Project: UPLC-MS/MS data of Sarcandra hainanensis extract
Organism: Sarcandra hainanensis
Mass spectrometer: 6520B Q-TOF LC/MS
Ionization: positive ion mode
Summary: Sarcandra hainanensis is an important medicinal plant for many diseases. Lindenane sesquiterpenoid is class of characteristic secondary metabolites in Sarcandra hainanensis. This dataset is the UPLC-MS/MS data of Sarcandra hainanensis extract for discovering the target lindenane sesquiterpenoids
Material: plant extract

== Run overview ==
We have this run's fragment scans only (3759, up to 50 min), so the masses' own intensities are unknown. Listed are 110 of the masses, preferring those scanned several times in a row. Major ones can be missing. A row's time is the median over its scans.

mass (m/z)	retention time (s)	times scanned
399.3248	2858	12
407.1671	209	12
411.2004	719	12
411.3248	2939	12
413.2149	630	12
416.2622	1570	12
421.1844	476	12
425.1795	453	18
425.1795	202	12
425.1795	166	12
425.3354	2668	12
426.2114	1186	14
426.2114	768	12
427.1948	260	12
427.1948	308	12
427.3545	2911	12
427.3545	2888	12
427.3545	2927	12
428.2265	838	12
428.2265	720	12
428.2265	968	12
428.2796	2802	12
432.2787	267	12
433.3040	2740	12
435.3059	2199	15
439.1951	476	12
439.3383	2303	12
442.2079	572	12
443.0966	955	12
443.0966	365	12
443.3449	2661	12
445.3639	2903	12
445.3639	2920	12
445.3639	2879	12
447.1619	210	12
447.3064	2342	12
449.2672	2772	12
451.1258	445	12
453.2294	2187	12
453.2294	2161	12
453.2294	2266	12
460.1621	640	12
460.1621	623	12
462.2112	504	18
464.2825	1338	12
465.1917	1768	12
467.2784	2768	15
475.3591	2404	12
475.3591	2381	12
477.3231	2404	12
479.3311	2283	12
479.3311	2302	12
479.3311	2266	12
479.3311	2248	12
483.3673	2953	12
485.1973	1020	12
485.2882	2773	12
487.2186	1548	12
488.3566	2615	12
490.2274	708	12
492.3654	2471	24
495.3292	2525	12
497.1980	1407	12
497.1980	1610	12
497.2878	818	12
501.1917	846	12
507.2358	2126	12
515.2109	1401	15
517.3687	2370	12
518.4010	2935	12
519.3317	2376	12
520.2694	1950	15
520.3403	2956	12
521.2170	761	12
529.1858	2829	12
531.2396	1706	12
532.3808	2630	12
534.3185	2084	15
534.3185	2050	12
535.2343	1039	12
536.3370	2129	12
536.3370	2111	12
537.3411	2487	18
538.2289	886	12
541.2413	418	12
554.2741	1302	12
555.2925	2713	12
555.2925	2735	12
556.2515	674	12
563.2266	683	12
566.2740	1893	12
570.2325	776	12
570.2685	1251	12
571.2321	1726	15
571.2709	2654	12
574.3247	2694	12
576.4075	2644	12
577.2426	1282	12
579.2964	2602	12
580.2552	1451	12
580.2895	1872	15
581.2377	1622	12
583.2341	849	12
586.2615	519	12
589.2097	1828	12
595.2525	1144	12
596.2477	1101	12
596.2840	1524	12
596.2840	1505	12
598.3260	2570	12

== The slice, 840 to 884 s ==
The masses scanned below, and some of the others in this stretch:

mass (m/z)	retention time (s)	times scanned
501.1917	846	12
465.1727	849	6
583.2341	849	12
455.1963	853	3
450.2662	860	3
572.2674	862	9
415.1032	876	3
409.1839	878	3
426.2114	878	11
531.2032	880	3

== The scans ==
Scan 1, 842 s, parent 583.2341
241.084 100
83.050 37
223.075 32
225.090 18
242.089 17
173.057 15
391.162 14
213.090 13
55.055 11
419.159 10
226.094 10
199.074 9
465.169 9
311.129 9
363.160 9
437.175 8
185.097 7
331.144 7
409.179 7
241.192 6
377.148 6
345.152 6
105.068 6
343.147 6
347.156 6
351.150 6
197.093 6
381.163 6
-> Fragments with one fitting formula: 83.050 C5H7O+, 55.055 C4H7+. Formula: undetermined. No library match.

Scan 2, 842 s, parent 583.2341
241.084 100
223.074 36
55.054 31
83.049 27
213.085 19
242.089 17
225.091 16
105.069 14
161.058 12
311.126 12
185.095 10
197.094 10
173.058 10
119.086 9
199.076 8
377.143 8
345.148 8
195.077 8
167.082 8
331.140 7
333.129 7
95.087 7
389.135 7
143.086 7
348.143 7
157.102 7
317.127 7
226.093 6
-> Fragments with one fitting formula: 157.102 C12H13+, 119.086 C9H11+, 105.069 C8H9+, 55.054 C4H7+. Formula: undetermined. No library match.

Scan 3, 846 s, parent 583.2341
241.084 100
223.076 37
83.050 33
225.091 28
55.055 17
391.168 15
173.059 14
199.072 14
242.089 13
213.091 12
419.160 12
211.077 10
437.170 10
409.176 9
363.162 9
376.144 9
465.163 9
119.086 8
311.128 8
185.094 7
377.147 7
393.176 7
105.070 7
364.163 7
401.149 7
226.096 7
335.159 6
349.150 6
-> Fragments with one fitting formula: 119.086 C9H11+, 105.070 C8H9+, 83.050 C5H7O+. Formula: undetermined. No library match.

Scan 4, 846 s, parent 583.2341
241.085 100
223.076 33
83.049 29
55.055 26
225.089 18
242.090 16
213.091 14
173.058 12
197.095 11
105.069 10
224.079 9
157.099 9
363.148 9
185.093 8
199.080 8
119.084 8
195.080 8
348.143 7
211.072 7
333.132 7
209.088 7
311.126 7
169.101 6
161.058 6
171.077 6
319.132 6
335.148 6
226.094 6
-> Fragments with one fitting formula: 169.101 C13H13+, 105.069 C8H9+. Formula: undetermined. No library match.

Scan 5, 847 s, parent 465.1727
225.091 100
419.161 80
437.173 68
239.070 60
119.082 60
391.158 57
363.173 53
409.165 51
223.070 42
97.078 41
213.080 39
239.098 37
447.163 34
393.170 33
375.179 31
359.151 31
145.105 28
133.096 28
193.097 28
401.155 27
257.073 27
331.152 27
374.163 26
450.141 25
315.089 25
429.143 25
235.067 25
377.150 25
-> Losses from the precursor: H2O to 447.163, CH2O2 + H2O to 401.155. Fragments with one fitting formula: 133.096 C5H13N2O2+. Formula: undetermined. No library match.

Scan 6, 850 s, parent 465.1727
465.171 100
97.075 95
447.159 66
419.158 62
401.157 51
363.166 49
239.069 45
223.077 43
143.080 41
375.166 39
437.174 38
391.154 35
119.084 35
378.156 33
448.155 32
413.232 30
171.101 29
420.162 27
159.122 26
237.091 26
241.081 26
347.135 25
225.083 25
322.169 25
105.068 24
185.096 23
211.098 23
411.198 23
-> Losses from the precursor: CH2O2 + H2O to 401.157. Fragments with one fitting formula: 159.122 C6H15N4O+, 97.075 C5H9N2+. Formula candidates: C22H26N4NaO6+ 0.08. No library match.

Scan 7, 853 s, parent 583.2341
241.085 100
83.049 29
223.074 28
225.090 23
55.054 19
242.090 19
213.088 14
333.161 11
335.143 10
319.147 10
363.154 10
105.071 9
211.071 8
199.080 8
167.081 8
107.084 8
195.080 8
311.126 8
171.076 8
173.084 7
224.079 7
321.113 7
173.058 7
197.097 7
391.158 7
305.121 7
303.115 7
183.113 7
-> Best ion formula, uncertain: C28H39O13+. Confidence 0.54.
Peaks: 391.158 C17H27O10+ | 319.147 C25H19+ | 311.126 C19H19O4+ | 305.121 C13H21O8+ | 303.115 C24H15+ | 241.085 C15H13O3+ | 225.090 C15H13O2+ | 223.074 C15H11O2+ | 199.080 C6H15O7+ | 195.080 C14H11O+ | 173.058 C11H9O2+ | 107.084 C8H11+ | 83.049 C5H7O+ | 55.054 C4H7+

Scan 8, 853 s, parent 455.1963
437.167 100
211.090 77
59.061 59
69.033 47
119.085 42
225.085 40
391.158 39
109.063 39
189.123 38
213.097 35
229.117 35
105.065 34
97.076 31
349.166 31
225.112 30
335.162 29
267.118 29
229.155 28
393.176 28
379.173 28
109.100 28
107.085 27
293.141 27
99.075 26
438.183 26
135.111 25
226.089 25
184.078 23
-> Fragments with one fitting formula: 135.111 C5H15N2O2+, 119.085 C9H11+, 107.085 C8H11+, 97.076 C5H9N2+. Formula: undetermined. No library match.

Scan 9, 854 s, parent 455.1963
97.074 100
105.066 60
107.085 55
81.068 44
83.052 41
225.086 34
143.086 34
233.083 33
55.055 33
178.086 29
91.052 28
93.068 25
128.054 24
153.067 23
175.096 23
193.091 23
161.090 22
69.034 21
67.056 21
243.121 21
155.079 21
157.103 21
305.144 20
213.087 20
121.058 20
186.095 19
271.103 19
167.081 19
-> Fragments with one fitting formula: 161.090 C6H13N2O3+, 107.085 C8H11+, 69.034 C4H5O+. Formula: undetermined. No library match.

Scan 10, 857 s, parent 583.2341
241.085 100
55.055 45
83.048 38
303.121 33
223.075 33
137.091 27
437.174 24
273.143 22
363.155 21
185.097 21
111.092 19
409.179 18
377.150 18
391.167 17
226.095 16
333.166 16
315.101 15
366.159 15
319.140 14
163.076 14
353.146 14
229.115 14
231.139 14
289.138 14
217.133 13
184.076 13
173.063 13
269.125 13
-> Losses from the precursor: C6H10O4 to 437.174. Fragments with one fitting formula: 111.092 C6H11N2+, 55.055 C4H7+. Formula: undetermined. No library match.

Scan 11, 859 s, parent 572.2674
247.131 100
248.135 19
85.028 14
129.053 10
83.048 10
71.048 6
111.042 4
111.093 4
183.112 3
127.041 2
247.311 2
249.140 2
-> Likely formula C27H38O12 ([M+NH4]+, ion C27H42NO12+). Confidence 0.94.
Peaks: 247.131 C15H19O3+ | 129.053 C6H9O3+ | 85.028 C4H5O2+ | 83.048 C5H7O+ | 71.048 C4H7O+

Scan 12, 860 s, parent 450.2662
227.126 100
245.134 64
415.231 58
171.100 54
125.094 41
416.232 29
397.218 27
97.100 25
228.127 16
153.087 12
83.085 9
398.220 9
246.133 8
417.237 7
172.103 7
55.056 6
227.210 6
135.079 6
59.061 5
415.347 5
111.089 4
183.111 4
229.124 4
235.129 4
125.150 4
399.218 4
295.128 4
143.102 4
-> Best ion formula, uncertain: C21H40NO9+.
Peaks: 415.231 C21H35O8+ | 397.218 C21H33O7+ | 246.133 C11H20NO5+ | 227.126 C12H19O4+ | 171.100 C9H15O3+ | 135.079 C9H11O+ | 125.094 C8H13O+ | 97.100 C7H13+ | 83.085 C6H11+

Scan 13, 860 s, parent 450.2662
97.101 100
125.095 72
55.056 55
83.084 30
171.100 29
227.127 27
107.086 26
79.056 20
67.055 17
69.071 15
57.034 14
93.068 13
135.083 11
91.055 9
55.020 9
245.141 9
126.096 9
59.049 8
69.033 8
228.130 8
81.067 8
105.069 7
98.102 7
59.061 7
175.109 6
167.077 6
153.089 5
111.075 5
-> Best ion formula, uncertain: C21H40NO9+.
Peaks: 227.127 C12H19O4+ | 171.100 C9H15O3+ | 153.089 C9H13O2+ | 125.095 C8H13O+ | 107.086 C8H11+ | 105.069 C8H9+ | 97.101 C7H13+ | 93.068 C7H9+ | 69.071 C5H9+ | 69.033 C4H5O+ | 67.055 C5H7+ | 59.049 C3H7O+ | 57.034 C3H5O+

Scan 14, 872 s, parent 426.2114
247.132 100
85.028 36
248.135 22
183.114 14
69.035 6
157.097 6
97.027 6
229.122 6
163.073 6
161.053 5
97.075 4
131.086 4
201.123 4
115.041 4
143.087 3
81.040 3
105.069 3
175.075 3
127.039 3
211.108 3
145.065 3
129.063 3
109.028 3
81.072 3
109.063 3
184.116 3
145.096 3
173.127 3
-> Likely formula C21H28O8 ([M+NH4]+, ion C21H32NO8+). This scan alone may not settle the call. Confidence 0.72.
Peaks: 247.132 C15H19O3+ | 229.122 C15H17O2+ | 97.027 C5H5O2+ | 85.028 C4H5O2+

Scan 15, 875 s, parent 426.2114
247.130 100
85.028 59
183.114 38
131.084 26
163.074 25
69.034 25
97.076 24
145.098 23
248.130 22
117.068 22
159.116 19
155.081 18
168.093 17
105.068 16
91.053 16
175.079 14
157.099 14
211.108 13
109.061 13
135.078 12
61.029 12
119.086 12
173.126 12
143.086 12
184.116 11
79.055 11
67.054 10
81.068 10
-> Likely formula C21H28O8 ([M+NH4]+, ion C21H32NO8+). This scan alone may not settle the call. Confidence 0.73.
Peaks: 247.130 C15H19O3+ | 168.093 C13H12+• | 163.074 C10H11O2+ | 159.116 C12H15+ | 143.086 C11H11+ | 131.084 C10H11+ | 119.086 C9H11+ | 91.053 C7H7+ | 85.028 C4H5O2+ | 79.055 C6H7+ | 69.034 C4H5O+ | 67.054 C5H7+ | 61.029 C2H5O2+

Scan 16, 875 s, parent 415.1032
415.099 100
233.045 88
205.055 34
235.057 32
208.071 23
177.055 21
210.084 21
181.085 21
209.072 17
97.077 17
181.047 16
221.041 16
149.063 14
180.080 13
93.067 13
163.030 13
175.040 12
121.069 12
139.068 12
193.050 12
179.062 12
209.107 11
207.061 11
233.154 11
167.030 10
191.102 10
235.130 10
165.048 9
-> Fragments with one fitting formula: 97.077 C5H9N2+. Formula candidates: C19H19ClF3N2O3+ 0.21. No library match.

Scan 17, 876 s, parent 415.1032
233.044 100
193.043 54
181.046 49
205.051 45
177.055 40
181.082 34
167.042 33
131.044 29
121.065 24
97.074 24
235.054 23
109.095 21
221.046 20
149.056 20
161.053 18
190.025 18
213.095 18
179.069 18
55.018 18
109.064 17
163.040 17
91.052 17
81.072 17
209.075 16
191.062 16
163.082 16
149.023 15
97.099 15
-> Fragments with one fitting formula: 55.018 C3H3O+. Formula: undetermined. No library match.

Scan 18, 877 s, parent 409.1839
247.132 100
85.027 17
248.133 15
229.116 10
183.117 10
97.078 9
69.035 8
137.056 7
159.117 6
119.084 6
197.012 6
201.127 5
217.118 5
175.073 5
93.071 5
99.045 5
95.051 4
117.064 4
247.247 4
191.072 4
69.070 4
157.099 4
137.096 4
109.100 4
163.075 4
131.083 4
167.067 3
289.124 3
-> Likely formula C21H28O8 ([M+H]+, ion C21H29O8+). Confidence 0.81.
Peaks: 247.132 C15H19O3+ | 201.127 C14H17O+ | 183.117 C14H15+ | 175.073 C11H11O2+ | 159.117 C12H15+ | 119.084 C9H11+ | 85.027 C4H5O2+

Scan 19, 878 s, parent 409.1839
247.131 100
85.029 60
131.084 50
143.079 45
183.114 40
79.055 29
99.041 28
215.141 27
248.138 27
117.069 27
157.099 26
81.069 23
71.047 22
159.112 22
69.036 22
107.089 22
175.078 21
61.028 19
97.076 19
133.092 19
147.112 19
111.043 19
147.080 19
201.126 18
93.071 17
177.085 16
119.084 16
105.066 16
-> Likely formula C21H28O8 ([M+H]+, ion C21H29O8+).

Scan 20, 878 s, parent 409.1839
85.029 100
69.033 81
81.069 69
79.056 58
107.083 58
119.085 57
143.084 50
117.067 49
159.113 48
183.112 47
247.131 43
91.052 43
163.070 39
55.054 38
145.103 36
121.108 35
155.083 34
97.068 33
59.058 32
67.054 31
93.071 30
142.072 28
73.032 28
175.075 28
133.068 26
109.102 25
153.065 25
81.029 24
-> Ion formula C21H29O8+; adduct and structure open. Some main peaks are unassigned, so the spectrum may be mixed.

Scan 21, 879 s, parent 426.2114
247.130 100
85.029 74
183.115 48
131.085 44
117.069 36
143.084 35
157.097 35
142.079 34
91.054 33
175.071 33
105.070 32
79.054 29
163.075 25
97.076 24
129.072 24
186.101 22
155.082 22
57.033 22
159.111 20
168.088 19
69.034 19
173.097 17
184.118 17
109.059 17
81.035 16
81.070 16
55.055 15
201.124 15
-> Likely formula C21H28O8 ([M+NH4]+, ion C21H32NO8+). This scan alone may not settle the call. Confidence 0.73.
Peaks: 247.130 C15H19O3+ | 183.115 C14H15+ | 163.075 C10H11O2+ | 143.084 C11H11+ | 131.085 C10H11+ | 117.069 C9H9+ | 105.070 C8H9+ | 91.054 C7H7+ | 85.029 C4H5O2+ | 81.070 C6H9+ | 79.054 C6H7+ | 69.034 C4H5O+ | 57.033 C3H5O+ | 55.055 C4H7+

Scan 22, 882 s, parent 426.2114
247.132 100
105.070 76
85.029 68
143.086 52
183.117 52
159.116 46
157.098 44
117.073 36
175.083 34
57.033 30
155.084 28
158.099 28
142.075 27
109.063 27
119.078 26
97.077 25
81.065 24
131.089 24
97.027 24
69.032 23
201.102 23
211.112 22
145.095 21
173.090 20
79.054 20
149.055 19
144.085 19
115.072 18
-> Best ion formula, uncertain: C21H32NO8+. Confidence 0.81.
Peaks: 247.132 C15H19O3+ | 211.112 C15H15O+ | 183.117 C14H15+ | 159.116 C12H15+ | 155.084 C12H11+ | 143.086 C11H11+ | 105.070 C8H9+ | 97.027 C5H5O2+ | 85.029 C4H5O2+ | 79.054 C6H7+ | 57.033 C3H5O+

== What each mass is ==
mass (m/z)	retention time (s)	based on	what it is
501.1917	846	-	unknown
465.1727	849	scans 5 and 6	unknown
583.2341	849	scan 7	tentatively C28H39O13+
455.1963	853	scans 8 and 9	unknown
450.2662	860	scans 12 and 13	tentatively C21H40NO9+
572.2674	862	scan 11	probably C27H38O12 [M+NH4]+
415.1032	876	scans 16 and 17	unknown
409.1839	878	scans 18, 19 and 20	probably C21H28O8 [M+H]+
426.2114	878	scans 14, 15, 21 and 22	probably C21H28O8 [M+NH4]+
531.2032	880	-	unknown